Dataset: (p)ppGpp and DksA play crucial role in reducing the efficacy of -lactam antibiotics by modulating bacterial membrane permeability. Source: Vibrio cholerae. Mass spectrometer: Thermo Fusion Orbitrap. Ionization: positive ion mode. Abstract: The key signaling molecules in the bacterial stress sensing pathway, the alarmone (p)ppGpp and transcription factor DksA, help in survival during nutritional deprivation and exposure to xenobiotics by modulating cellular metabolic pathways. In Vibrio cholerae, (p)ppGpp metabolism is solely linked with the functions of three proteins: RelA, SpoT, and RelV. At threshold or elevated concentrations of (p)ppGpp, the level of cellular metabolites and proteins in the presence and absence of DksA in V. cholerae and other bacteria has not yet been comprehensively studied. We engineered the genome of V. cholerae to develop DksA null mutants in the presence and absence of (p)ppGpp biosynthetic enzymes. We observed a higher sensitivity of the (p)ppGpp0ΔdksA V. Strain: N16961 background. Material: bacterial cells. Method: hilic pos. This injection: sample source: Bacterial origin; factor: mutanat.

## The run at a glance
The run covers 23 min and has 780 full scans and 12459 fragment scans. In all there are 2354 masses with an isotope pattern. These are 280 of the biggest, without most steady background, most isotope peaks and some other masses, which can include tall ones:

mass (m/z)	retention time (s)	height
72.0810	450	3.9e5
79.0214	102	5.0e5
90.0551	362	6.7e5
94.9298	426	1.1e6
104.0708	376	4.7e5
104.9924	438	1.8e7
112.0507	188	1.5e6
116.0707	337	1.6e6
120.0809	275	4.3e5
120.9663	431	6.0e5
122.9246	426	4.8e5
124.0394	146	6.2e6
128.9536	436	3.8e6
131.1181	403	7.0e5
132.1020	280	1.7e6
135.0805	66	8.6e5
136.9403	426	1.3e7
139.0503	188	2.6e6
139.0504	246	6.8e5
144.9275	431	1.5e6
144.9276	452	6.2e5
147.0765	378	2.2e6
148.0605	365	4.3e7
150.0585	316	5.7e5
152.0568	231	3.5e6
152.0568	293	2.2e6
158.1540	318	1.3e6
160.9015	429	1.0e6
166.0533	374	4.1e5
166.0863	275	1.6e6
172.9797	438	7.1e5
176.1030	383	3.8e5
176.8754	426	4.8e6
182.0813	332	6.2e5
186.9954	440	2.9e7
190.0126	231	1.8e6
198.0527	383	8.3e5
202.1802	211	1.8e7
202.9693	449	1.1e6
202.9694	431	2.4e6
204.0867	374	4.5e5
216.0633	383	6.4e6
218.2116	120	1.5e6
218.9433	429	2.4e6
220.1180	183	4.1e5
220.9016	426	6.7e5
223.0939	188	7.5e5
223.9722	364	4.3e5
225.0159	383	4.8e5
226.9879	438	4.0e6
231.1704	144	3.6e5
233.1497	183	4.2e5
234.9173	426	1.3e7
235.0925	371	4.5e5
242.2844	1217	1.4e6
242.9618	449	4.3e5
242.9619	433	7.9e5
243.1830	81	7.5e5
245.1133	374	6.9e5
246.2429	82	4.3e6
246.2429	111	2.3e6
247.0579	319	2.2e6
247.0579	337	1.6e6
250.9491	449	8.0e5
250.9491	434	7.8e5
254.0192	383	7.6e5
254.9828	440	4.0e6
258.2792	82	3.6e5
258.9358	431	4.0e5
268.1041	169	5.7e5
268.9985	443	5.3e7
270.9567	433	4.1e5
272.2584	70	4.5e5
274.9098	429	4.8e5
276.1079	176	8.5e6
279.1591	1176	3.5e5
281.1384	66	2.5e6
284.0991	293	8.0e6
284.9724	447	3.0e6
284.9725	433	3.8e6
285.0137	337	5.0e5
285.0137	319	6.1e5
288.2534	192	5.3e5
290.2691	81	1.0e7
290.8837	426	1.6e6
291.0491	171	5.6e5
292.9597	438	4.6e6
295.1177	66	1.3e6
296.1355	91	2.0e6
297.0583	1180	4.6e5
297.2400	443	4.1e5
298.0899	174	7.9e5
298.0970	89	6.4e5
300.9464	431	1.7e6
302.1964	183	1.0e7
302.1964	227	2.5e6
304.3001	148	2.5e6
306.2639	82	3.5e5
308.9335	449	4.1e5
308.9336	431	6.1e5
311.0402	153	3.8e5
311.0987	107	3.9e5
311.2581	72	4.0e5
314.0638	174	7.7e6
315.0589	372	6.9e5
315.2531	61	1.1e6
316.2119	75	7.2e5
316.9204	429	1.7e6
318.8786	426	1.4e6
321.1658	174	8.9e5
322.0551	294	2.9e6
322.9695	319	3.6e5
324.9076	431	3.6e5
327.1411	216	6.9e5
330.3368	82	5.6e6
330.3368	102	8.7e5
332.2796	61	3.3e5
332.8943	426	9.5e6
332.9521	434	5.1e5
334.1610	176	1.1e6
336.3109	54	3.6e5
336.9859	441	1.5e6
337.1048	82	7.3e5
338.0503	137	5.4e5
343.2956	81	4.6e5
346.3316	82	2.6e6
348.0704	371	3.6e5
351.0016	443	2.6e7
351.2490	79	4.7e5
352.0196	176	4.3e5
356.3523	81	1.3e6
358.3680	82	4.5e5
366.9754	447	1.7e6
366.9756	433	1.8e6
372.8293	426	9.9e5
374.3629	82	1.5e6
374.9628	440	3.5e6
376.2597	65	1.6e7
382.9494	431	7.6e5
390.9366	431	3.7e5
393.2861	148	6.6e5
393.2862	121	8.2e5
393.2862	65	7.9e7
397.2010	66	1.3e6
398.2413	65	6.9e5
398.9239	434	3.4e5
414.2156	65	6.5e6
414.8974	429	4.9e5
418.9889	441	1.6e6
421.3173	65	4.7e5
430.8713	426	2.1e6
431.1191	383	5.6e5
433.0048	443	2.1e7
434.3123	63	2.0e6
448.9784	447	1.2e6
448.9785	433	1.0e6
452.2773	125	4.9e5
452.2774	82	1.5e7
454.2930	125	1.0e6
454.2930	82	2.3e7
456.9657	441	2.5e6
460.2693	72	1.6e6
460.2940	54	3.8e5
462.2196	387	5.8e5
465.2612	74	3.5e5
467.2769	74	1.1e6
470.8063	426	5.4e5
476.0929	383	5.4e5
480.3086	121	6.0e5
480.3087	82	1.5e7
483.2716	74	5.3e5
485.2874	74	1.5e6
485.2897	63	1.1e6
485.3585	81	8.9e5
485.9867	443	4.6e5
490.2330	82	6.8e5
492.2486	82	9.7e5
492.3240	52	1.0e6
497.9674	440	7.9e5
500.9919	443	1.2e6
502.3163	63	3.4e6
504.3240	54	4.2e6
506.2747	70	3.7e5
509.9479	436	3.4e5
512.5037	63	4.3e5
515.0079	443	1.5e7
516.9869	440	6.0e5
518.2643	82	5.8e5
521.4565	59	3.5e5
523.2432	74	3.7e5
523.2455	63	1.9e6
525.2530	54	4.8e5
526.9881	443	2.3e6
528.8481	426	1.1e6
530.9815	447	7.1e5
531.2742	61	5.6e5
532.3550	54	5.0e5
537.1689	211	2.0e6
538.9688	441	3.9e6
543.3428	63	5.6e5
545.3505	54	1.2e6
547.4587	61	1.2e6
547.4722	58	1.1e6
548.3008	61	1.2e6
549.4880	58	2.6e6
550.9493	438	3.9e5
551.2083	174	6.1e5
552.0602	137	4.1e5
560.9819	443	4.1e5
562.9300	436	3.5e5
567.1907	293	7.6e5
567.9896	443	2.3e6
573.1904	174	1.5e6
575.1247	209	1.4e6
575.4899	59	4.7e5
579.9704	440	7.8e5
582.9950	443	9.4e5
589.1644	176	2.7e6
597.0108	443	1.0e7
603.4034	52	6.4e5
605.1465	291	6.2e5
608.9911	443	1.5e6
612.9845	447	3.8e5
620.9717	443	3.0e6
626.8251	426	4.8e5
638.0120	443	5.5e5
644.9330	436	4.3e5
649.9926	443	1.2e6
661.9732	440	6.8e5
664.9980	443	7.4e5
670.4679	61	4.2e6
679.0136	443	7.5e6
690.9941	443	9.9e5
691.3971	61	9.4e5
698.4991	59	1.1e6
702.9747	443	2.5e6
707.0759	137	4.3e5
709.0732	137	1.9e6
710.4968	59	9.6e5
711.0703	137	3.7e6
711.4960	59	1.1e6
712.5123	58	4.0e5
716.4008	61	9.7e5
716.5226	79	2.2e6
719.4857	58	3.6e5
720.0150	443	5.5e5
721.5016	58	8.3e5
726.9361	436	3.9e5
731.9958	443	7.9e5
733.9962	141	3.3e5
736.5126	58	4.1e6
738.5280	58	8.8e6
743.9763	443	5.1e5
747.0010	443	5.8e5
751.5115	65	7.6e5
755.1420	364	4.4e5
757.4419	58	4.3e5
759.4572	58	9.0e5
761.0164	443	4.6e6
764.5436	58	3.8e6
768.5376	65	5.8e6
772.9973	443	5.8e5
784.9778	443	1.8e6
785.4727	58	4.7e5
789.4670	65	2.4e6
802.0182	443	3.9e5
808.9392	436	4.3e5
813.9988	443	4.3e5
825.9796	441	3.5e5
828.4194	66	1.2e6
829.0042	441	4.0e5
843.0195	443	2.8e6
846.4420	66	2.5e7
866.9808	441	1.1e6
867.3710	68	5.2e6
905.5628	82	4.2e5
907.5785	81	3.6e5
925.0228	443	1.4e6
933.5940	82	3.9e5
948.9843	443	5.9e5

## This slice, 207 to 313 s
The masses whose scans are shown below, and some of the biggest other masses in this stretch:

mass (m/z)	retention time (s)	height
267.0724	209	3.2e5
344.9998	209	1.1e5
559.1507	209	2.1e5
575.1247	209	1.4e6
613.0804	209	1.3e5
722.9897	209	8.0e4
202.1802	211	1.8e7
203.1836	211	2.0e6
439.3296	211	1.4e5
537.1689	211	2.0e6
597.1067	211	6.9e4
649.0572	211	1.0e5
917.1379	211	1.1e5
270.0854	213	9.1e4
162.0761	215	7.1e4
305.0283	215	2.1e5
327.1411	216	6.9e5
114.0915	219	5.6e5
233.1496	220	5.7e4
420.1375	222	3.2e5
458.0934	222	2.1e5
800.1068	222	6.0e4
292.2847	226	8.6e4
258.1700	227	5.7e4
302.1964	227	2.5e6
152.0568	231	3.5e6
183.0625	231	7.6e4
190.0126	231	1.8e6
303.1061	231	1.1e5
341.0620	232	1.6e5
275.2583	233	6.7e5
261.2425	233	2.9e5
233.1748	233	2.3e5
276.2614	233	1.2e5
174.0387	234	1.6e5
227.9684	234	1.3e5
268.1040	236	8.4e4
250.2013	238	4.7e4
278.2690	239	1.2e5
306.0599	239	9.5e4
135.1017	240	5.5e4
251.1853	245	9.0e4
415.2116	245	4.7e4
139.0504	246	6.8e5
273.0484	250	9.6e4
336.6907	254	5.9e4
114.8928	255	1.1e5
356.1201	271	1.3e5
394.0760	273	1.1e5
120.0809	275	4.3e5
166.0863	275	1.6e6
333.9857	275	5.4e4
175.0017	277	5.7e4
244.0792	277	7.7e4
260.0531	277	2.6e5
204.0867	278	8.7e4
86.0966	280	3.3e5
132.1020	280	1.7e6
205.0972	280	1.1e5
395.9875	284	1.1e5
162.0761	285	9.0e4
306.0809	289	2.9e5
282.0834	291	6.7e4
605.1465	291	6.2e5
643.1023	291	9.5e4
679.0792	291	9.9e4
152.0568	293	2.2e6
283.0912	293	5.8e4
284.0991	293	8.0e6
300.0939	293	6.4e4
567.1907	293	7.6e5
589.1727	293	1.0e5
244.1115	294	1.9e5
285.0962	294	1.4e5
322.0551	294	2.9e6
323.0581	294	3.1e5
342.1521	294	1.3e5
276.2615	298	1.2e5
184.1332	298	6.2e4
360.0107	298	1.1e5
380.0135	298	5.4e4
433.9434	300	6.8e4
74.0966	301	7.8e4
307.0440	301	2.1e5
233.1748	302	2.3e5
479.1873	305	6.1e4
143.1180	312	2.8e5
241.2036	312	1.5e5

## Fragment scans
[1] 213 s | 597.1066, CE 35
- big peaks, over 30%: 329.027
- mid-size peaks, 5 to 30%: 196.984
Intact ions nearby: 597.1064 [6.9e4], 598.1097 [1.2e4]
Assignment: Best ion formula, uncertain: C20H23KN8NaO10+. This ion alone may not settle the call. (p = 0.79)

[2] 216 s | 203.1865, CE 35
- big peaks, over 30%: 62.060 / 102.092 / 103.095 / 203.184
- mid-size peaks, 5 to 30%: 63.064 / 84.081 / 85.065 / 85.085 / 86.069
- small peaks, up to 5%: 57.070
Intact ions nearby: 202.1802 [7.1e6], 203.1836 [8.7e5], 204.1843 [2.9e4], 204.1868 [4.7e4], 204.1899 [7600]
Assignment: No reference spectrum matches. Formula: undetermined.

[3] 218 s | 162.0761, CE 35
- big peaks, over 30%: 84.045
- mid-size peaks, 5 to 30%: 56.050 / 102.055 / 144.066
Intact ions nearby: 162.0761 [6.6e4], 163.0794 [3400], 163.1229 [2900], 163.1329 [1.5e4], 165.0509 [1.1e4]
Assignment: Tentatively methyl glutamate, COC(=O)C(N)CCC(=O)O or a related isomer (C6H11NO4, [M+H]+). (p = 0.52). Class: Carboxylic acids and derivatives.
Peaks:
  56.050 C3H6N+
  84.045 C4H6NO+ loss of C2H6O3
  102.055 C4H8NO2+ loss of C2H4O2
  144.066 C6H10NO3+ loss of H2O
Candidates for C6H11NO4 [M+H]+, with the chance of each:
  methyl glutamate, COC(=O)C(N)CCC(=O)O (0.36)
  not listed (0.64)

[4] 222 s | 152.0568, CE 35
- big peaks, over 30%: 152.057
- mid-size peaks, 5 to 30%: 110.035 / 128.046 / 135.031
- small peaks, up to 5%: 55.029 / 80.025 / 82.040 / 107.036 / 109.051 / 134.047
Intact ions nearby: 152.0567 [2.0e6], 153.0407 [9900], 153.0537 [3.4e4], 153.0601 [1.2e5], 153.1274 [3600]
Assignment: Level 2: guanine | C5H5N5O | [M+H]+ | Nc1nc2nc[nH]c2c(=O)[nH]1.
Peaks:
  109.051 C4H5N4+ loss of HNCO
  110.035 C4H4N3O+ loss of CH2N2
  134.047 C5H4N5+ loss of H2O
  135.031 C5H3N4O+ loss of NH3
  152.057 C5H6N5O+ precursor

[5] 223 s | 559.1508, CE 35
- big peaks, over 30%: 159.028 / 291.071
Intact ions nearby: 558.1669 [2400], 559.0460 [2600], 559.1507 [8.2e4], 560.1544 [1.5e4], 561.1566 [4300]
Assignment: The ion is C20H24N8NaO10+. This ion alone may not settle the call. (p = 0.96).
Peaks:
  159.028 C5H4N4NaO+
  291.071 C10H12N4NaO5+

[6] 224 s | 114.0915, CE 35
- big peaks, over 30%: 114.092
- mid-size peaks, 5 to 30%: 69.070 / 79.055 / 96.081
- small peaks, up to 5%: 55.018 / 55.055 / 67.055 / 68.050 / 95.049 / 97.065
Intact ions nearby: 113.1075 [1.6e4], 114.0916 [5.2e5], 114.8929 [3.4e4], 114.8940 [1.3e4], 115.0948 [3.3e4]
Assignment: The ion is C6H12NO+. (p = 1.00).
Peaks:
  55.018 C3H3O+ loss of C3H9N
  55.055 C4H7+ loss of C2H5NO
  67.055 C5H7+ loss of CH5NO
  68.050 C4H6N+ loss of C2H6O
  69.070 C5H9+ loss of CH3NO
  79.055 C6H7+ loss of H2O + NH3
  96.081 C6H10N+ loss of H2O
  97.065 C6H9O+ loss of NH3
  114.092 C6H12NO+ precursor

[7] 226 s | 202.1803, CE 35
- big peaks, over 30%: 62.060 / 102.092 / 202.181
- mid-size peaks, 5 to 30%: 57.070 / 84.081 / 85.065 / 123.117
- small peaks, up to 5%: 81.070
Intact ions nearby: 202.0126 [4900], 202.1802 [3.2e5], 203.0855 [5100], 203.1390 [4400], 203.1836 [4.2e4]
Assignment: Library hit: 4-Hydroxy-1-(2-hydroxyethyl)-2,2,6,6-tetramethylpiperidine; C11H23NO2; [M+H]+; CC1(C)CC(O)CC(C)(C)N1CCO.
Peaks:
  57.070 C4H9+
  62.060 C2H8NO+
  81.070 C6H9+
  84.081 C5H10N+ tetrahydropyridinium (piperidine type)
  85.065 C5H9O+
  102.092 C5H12NO+
  123.117 C9H15+
  202.181 C11H24NO2+ precursor

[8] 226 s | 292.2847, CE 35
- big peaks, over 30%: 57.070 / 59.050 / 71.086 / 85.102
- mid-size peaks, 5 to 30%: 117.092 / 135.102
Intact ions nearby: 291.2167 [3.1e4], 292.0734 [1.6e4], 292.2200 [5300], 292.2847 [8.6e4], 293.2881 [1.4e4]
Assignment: C16H38NO3+; most likely C16H34O3 as [M+NH4]+. No structure assigned. (p = 0.95).
Peaks:
  57.070 C4H9+
  59.050 C3H7O+
  71.086 C5H11+
  85.102 C6H13+
  117.092 C6H13O2+
  135.102 C6H15O3+

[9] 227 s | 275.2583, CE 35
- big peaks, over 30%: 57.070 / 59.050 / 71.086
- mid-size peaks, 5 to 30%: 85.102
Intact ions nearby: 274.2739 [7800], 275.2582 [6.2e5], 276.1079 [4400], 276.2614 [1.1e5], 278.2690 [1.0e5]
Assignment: C16H35O3+; most likely C16H34O3 as [M+H]+. No structure assigned. (p = 0.99).
Peaks:
  57.070 C4H9+
  59.050 C3H7O+
  71.086 C5H11+
  85.102 C6H13+
Candidates for C16H34O3 [M+H]+, with the chance of each:
  1-(1-decoxypropan-2-yloxy)propan-2-ol, CCCCCCCCCCOCC(C)OCC(C)O (0.11)
  CC(C)CCCC(C)CCOCC(C)OCC(C)O (in silico) (0.08)
  not listed (0.81)

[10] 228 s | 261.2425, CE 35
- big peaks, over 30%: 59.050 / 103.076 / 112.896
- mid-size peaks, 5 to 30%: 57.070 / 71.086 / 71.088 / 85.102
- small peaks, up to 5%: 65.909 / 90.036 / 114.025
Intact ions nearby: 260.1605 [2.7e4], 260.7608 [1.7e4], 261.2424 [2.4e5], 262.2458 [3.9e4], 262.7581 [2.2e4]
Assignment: C15H33O3+; most likely C15H32O3 as [M+H]+. No structure assigned. (p = 0.97).
Peaks:
  57.070 C4H9+
  59.050 C3H7O+
  71.086 C5H11+
  85.102 C6H13+
  103.076 C5H11O2+
Candidates for C15H32O3 [M+H]+, with the chance of each:
  1-[2-(2-methoxyethoxy)ethoxy]decane, CCCCCCCCCCOCCOCCOC (0.45)
  not listed (0.55)

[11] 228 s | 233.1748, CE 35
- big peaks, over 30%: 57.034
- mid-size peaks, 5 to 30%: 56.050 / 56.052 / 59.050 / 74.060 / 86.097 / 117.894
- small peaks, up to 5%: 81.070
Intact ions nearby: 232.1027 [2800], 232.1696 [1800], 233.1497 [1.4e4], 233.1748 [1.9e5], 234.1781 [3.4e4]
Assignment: The ion is C12H25O4+. (p = 0.98).
Peaks:
  57.034 C3H5O+
  59.050 C3H7O+
  81.070 C6H9+
Candidates, with the chance of each:
  C=CCOCC(C)OCC(C)OCC(C)O as [M+H]+ (0.05)
  Tetrapropylene glycol, CC(O)COC(C)COC(C)COC(C)CO as [M+H-H2O]+ (0.05)
  not listed (0.90)

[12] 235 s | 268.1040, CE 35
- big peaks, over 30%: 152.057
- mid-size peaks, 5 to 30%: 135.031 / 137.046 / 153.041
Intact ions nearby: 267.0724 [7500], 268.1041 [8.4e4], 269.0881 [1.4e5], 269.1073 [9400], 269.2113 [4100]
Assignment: Putatively 2'-Deoxyguanosine (C10H13N5O4, [M+H]+): N=c1nc(O)c2ncn(C3CC(O)C(CO)O3)c2[nH]1.
Peaks:
  135.031 C5H3N4O+
  152.057 C5H6N5O+ (piece *n1cnc2c(O)nc(=N)[nH]c21)
  153.041 C5H5N4O2+

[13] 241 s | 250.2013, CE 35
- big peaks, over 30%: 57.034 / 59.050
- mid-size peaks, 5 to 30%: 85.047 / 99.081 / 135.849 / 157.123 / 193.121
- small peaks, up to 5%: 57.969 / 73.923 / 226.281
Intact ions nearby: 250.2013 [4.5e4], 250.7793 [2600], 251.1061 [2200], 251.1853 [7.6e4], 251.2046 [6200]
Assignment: Best ion formula, uncertain: C12H28NO4+. (p = 0.67).
Peaks:
  57.034 C3H5O+
  59.050 C3H7O+
  99.081 C6H11O+
  157.123 C9H17O2+
Candidates for C12H24O4 [M+NH4]+, with the chance of each:
  C=CCOCC(C)OCC(C)OCC(C)O (0.31)
  2-[2-(2-prop-2-enoxypropoxy)propoxy]propan-1-ol, C=CCOC(C)COC(C)COC(C)CO (0.05)
  not listed (0.64)

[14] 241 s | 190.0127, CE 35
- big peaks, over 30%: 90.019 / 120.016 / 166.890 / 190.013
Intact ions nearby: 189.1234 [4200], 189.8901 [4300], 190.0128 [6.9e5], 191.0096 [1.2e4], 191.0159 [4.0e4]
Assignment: This mass peaks at the same time as that of scan 4, and together they fit one molecule, C5H5N5O, as [M+H]+ there and [M+K]+ here. That would make the ion C5H5KN5O+.

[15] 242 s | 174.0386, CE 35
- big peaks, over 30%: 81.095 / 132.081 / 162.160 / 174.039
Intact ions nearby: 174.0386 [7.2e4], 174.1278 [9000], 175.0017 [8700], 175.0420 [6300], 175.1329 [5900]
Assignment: This mass peaks at the same time as that of scan 4, and the two masses fit one molecule, C5H5N5O, as [M+H]+ there and [M+Na]+ here. The ion is then C5H5N5NaO+.

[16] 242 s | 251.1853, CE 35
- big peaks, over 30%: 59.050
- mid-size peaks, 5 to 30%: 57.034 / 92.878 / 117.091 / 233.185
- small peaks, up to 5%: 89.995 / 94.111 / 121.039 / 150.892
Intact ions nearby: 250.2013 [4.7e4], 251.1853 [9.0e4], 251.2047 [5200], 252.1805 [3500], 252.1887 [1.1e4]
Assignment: Tentatively Tetrapropylene glycol, CC(O)COC(C)COC(C)COC(C)CO or a related isomer (C12H26O5, [M+H]+). (p = 0.51). Class: Organooxygen compounds.
Peaks:
  57.034 C3H5O+
  59.050 C3H7O+
  117.091 C6H13O2+
Candidates for C12H26O5 [M+H]+, with the chance of each:
  Tetrapropylene glycol, CC(O)COC(C)COC(C)COC(C)CO (0.38)
  CC(O)COCC(C)OC(C)COCC(C)O (0.07)
  1-[2-[2-(2-hydroxypropoxy)propoxy]propoxy]propan-2-ol, CC(O)COCC(C)OCC(C)OCC(C)O (0.06)
  3-[3-[3-(3-hydroxypropoxy)propoxy]propoxy]propan-1-ol, OCCCOCCCOCCCOCCCO (0.04)
  not listed (0.45)

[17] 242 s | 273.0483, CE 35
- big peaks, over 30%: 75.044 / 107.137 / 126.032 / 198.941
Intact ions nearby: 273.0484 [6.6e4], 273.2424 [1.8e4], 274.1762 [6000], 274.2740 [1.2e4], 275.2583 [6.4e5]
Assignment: Best ion formula, uncertain: C6H14N2O8P+. (p = 0.60).
Peaks:
  75.044 C3H7O2+
  126.032 C2H9NO3P+
Candidates for C6H10NO8P [M+NH4]+, with the chance of each:
  Sparfosic acid, O=C(O)CC(NC(=O)CP(=O)(O)O)C(=O)O (0.14)
  not listed (0.86)

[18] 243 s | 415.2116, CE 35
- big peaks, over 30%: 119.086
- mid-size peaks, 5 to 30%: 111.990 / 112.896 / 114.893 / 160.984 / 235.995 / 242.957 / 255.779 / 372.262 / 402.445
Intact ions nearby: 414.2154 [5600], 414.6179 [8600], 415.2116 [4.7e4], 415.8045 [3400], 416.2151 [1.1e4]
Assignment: Best ion formula, uncertain: C24H31O6+. This scan alone may not settle the call. (p = 0.71).
Peaks:
  119.086 C9H11+
Candidates, with the chance of each:
  Dimethyldibenzylidene sorbitol, Cc1ccc(C2OC3COC(c4ccc(C)c(C)c4)OC3C(C(O)CO)O2)cc1C as [M+H]+ (0.11)
  CCc1ccc(C2OC3COC(c4ccc(CC)cc4)OC3C(C(O)CO)O2)cc1 as [M+H]+ (0.07)
  Schizandrin, COc1cc2c(c(OC)c1OC)-c1c(cc(OC)c(OC)c1OC)CC(C)(O)C(C)C2 as [M+H-H2O]+ (0.04)
  not listed (0.78)

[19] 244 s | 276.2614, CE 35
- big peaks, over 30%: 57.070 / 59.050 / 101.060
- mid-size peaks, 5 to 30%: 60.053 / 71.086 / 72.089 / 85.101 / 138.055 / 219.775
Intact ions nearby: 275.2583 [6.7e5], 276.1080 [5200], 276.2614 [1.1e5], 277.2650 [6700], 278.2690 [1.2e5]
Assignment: C16H35O3+; most likely C16H34O3 as [M+H]+. No structure assigned. What was isolated is the M+1 isotope of that ion. (p = 0.91)

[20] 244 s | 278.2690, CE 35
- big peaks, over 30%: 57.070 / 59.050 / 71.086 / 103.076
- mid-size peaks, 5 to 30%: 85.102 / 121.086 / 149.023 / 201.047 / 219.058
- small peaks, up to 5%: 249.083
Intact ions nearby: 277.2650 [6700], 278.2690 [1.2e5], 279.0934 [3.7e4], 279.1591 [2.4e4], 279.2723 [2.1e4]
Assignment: Tentatively 1-[2-(2-methoxyethoxy)ethoxy]decane, CCCCCCCCCCOCCOCCOC or a related isomer (C15H32O3, [M+NH4]+). (p = 0.52).
Peaks:
  57.070 C4H9+
  59.050 C3H7O+
  71.086 C5H11+
  85.102 C6H13+
  103.076 C5H11O2+
  121.086 C5H13O3+

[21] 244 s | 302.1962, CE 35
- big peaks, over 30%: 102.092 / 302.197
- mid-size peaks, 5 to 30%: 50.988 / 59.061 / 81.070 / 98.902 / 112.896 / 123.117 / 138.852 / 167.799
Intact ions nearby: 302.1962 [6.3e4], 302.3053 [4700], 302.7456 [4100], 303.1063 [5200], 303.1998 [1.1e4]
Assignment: Tentatively CC1(C)CC(OC(=O)CCC(=O)O)CC(C)(C)N1CCO (C15H27NO5, [M+H]+). This scan alone may not settle the call. (p = 0.60).
Peaks:
  81.070 C6H9+
  102.092 C5H12NO+
  123.117 C9H15+
  302.197 C15H28NO5+ precursor
Candidates for C15H27NO5 [M+H]+, with the chance of each:
  CC1(C)CC(OC(=O)CCC(=O)O)CC(C)(C)N1CCO (0.60)
  CC1(C)CC(O)CC(C)(C)N1CCOC(=O)CCC(=O)O (0.04)
  CCON1C(C)(C)CC(OC(=O)CCC(=O)O)CC1(C)C (0.03)
  CC(O)N1C(C)(C)CC(OC(=O)CCC(=O)O)CC1(C)C (0.03)
  not listed (0.30)

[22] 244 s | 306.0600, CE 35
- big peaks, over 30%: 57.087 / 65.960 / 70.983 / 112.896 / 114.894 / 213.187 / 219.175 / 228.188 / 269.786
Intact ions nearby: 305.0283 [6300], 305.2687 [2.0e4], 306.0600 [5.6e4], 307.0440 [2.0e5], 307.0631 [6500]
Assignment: Comes out with scan 12, and together they fit one molecule, C10H13N5O4, as [M+H]+ there and [M+K]+ here. That would make the ion C10H13KN5O4+.

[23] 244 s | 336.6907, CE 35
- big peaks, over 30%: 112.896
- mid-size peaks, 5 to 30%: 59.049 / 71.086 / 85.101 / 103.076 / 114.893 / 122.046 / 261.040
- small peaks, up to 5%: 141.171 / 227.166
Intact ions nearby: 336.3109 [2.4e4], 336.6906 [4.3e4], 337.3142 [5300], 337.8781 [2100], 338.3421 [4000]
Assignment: Reads as inorganic or metal-containing ion. (p = 0.80)

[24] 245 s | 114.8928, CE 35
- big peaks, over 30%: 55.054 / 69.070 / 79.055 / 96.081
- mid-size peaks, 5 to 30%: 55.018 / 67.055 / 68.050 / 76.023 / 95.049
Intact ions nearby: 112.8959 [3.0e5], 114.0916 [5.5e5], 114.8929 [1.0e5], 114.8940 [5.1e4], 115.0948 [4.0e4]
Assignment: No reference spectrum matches. Formula: undetermined.

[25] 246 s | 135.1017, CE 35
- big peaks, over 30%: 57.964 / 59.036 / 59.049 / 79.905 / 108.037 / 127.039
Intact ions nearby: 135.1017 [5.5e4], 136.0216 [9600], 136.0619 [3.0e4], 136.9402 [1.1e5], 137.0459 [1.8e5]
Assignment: C6H15O3+; most likely C6H14O3 as [M+H]+. No structure assigned. Much of the strong signal is not assigned to this ion.

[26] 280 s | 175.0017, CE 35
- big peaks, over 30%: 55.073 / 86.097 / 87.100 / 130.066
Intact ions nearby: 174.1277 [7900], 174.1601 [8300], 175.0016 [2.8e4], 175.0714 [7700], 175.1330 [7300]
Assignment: Best ion formula, uncertain: C5H4KN4O+. This ion alone may not settle the call. Much of the strong signal is not assigned to this ion.

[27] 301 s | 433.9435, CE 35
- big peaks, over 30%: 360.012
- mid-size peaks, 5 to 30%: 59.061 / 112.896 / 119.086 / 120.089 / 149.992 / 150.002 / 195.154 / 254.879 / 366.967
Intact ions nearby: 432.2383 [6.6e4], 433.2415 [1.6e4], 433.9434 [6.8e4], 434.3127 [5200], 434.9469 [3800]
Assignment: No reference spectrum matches. Formula: undetermined.

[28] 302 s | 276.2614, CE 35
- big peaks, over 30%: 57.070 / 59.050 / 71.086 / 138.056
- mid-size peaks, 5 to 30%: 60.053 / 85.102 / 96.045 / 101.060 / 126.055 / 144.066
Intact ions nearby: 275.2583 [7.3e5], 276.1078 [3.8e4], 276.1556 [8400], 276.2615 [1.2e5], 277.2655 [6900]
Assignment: The ion is C16H35O3+. What was isolated is the M+1 isotope of that ion.

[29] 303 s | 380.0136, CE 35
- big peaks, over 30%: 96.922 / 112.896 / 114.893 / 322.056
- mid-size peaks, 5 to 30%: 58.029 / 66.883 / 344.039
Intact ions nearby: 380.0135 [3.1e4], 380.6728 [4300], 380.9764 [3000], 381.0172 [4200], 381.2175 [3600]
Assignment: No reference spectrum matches. Formula: undetermined. Precursor loses HCl to 344.039.

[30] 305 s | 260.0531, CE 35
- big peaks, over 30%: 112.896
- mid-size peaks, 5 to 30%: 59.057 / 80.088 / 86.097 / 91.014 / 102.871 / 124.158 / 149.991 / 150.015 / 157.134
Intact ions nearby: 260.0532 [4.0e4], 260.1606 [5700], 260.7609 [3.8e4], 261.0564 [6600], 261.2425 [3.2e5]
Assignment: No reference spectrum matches. Formula: undetermined. The spectrum may be mixed.

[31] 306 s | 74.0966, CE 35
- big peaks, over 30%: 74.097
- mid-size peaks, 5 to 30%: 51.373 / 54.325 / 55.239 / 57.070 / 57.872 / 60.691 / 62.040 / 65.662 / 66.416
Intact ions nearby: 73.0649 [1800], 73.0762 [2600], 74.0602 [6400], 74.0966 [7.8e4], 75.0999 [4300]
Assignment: The ion is C4H12N+. This scan alone may not settle the call.

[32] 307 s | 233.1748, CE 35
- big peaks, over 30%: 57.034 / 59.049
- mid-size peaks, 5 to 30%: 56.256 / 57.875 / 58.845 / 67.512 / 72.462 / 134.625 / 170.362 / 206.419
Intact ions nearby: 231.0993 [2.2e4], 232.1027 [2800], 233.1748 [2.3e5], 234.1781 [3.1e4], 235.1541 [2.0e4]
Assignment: The ion is C12H25O4+. (p = 0.97).
Peaks:
  57.034 C3H5O+
  59.049 C3H7O+
Candidates, with the chance of each:
  3-[3-(3-prop-2-enoxypropoxy)propoxy]propan-1-ol, C=CCOCCCOCCCOCCCO as [M+H]+ (0.05)
  Tetrapropylene glycol, CC(O)COC(C)COC(C)COC(C)CO as [M+H-H2O]+ (0.05)
  CC=COC(C)COCC(C)OCC(C)O as [M+H]+ (in silico) (0.04)
  not listed (0.86)

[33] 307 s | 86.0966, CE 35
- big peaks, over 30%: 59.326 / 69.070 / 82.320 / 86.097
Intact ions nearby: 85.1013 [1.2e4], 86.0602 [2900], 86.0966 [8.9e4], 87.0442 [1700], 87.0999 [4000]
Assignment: The ion is C5H12N+. This scan alone may not settle the call.

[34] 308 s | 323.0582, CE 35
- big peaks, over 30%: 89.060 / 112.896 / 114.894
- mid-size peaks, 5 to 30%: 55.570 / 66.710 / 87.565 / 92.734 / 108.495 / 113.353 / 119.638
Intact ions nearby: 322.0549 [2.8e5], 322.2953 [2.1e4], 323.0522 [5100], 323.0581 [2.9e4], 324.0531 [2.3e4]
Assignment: Reads as inorganic or metal-containing ion. This scan alone may not settle the call. (p = 0.78) The spectrum may be mixed.

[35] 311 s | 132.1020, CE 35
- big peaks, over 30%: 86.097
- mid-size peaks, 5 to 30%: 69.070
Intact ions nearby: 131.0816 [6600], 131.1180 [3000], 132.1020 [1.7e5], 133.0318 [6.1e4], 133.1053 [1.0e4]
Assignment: C6H14NO2+; most likely C6H13NO2 as [M+H]+. No structure assigned. (p = 0.84).
Peaks:
  69.070 C5H9+ loss of CH5NO2
  86.097 C5H12N+ loss of CH2O2
Candidates for C6H13NO2 [M+H]+, with the chance of each:
  Isoleucine, CCC(C)C(N)C(=O)O (0.43)
  Leucine, CC(C)CC(N)C(=O)O (0.15)
  2-hydroxy-3-methylpentanamide, CCC(C)C(O)C(N)=O (0.09)
  Norleucine, CCCCC(N)C(=O)O (0.06)
  not listed (0.27)

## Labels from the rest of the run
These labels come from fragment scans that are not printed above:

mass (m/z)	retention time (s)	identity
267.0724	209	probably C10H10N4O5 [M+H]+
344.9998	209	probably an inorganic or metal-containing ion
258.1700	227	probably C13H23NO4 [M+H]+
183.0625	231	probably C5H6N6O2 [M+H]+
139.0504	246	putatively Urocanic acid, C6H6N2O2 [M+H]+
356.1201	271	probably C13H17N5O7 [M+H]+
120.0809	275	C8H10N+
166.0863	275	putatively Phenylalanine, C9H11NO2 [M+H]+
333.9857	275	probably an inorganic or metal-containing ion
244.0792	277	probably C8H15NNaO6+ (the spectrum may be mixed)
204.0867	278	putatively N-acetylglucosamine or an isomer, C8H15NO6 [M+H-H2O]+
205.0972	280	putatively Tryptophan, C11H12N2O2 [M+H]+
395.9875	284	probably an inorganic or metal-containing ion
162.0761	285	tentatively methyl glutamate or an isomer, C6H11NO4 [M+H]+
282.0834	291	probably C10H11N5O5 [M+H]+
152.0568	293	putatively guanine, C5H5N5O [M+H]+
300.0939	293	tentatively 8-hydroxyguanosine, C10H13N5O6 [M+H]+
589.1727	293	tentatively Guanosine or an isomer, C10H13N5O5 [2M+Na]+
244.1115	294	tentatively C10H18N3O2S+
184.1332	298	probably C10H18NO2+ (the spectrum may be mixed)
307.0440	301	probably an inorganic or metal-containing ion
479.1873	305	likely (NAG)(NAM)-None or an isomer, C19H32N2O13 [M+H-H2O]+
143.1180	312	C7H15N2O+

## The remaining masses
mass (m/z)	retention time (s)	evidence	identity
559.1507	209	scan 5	probably C20H24N8NaO10+, which with 537.1689 and 575.1247 fits [M+Na]+ of C20H24N8O10
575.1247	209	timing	probably [M+K]+ of the molecule that gives 559.1507 (C20H24N8O10)
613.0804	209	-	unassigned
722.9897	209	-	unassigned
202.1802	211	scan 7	putatively 4-Hydroxy-1-(2-hydroxyethyl)-2,2,6,6-tetramethylpiperidine, C11H23NO2 [M+H]+, usually a lab contaminant
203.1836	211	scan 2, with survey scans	probably an isotope peak of 202.1802
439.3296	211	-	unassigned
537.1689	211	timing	probably [M+H]+ of the molecule that gives 559.1507 (C20H24N8O10)
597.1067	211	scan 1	tentatively C20H23KN8NaO10+
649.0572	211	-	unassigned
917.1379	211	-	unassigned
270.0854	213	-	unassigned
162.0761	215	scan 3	tentatively methyl glutamate or an isomer, C6H11NO4 [M+H]+
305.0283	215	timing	probably [M+K]+ of the molecule that gives 267.0724 (C10H10N4O5)
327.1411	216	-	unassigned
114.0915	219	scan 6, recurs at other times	C6H12NO+ (perhaps background, or a peak's tail)
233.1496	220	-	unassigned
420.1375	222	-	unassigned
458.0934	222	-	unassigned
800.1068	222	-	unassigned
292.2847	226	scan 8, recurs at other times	probably C16H34O3 [M+NH4]+ (perhaps background, or a peak's tail)
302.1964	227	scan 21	tentatively CC1(C)CC(OC(=O)CCC(=O)O)CC(C)(C)N1CCO, C15H27NO5 [M+H]+, usually a lab contaminant
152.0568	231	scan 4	putatively guanine, C5H5N5O [M+H]+
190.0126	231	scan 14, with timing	probably [M+K]+ of the molecule that gives 152.0568 (putatively guanine)
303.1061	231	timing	probably [2M+H]+ of the molecule that gives 152.0568 (putatively guanine)
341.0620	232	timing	probably [2M+K]+ of the molecule that gives 152.0568 (putatively guanine)
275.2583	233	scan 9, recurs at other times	probably C16H34O3 [M+H]+ (perhaps background, or a peak's tail)
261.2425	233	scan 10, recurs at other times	probably C15H32O3 [M+H]+ (perhaps background, or a peak's tail)
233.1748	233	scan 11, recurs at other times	C12H25O4+ (perhaps background, or a peak's tail)
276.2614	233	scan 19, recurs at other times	perhaps an isotope peak of C16H35O3+ (perhaps background, or a peak's tail)
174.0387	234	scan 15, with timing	probably [M+Na]+ of the molecule that gives 152.0568 (putatively guanine)
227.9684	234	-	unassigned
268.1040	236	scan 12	putatively 2'-Deoxyguanosine, C10H13N5O4 [M+H]+
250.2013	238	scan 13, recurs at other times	tentatively C12H28NO4+ (perhaps background, or a peak's tail)
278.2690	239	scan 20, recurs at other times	tentatively 1-[2-(2-methoxyethoxy)ethoxy]decane or an isomer, C15H32O3 [M+NH4]+, usually a lab contaminant (perhaps background, or a peak's tail)
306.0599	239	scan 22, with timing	probably [M+K]+ of the molecule that gives 268.1040 (putatively 2'-Deoxyguanosine)
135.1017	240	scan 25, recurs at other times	probably C6H14O3 [M+H]+ (the spectrum may be mixed) (perhaps background, or a peak's tail)
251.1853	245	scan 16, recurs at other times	tentatively Tetrapropylene glycol or an isomer, C12H26O5 [M+H]+, usually a lab contaminant (perhaps background, or a peak's tail)
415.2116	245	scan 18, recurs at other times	tentatively C24H31O6+ (perhaps background, or a peak's tail)
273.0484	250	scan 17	tentatively C6H14N2O8P+
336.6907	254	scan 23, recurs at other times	probably an inorganic or metal-containing ion (perhaps background, or a peak's tail)
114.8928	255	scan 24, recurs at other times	unassigned (perhaps background, or a peak's tail)
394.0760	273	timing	probably [M+K]+ of the molecule that gives 356.1201 (C13H17N5O7)
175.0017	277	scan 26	tentatively C5H4KN4O+ (the spectrum may be mixed)
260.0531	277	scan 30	unassigned
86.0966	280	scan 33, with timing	C5H12N+, probably an in-source fragment of the molecule that gives 132.1020 (C6H13NO2)
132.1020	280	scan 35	probably C6H13NO2 [M+H]+
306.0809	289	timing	probably [M+Na]+ of the molecule that gives 589.1727 (tentatively Guanosine or an isomer)
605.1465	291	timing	probably [2M+K]+ of the molecule that gives 589.1727 (tentatively Guanosine or an isomer)
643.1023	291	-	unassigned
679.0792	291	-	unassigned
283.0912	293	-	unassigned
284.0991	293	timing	probably [M+H]+ of the molecule that gives 589.1727 (tentatively Guanosine or an isomer)
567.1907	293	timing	probably [2M+H]+ of the molecule that gives 589.1727 (tentatively Guanosine or an isomer)
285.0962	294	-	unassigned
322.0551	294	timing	probably [M+K]+ of the molecule that gives 589.1727 (tentatively Guanosine or an isomer)
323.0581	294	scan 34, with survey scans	probably an isotope peak of 322.0551
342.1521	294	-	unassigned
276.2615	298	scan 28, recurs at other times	perhaps an isotope peak of C16H35O3+ (perhaps background, or a peak's tail)
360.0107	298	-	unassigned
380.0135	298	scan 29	unassigned
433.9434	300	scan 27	unassigned
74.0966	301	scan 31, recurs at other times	probably C4H12N+ (perhaps background, or a peak's tail)
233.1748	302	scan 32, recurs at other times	C12H25O4+ (perhaps background, or a peak's tail)
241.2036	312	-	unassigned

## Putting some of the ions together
- At 209 s, 2 masses probably come from one molecule, C10H10N4O5: 267.0724 [M+H]+ and 305.0283 [M+K]+.
- At 209 s, 3 masses probably come from one molecule, C20H24N8O10: 559.1507 [M+Na]+, 537.1689 [M+H]+ and 575.1247 [M+K]+.
- At 231 s, 5 masses probably come from one molecule, putatively guanine (C5H5N5O): 152.0568 [M+H]+, 174.0387 [M+Na]+, 190.0126 [M+K]+, 303.1061 [2M+H]+ and 341.0620 [2M+K]+.
- At 236 s, 2 masses probably come from one molecule, putatively 2'-Deoxyguanosine (C10H13N5O4): 268.1040 [M+H]+ and 306.0599 [M+K]+.
- At 271 s, 2 masses probably come from one molecule, C13H17N5O7: 356.1201 [M+H]+ and 394.0760 [M+K]+.
- At 280 s, 2 masses probably come from one molecule, C6H13NO2: 132.1020 [M+H]+ and 86.0966 fragment.
- At 293 s, 6 masses probably come from one molecule, tentatively Guanosine or an isomer (C10H13N5O5): 589.1727 [2M+Na]+, 284.0991 [M+H]+, 306.0809 [M+Na]+, 322.0551 [M+K]+, 567.1907 [2M+H]+ and 605.1465 [2M+K]+.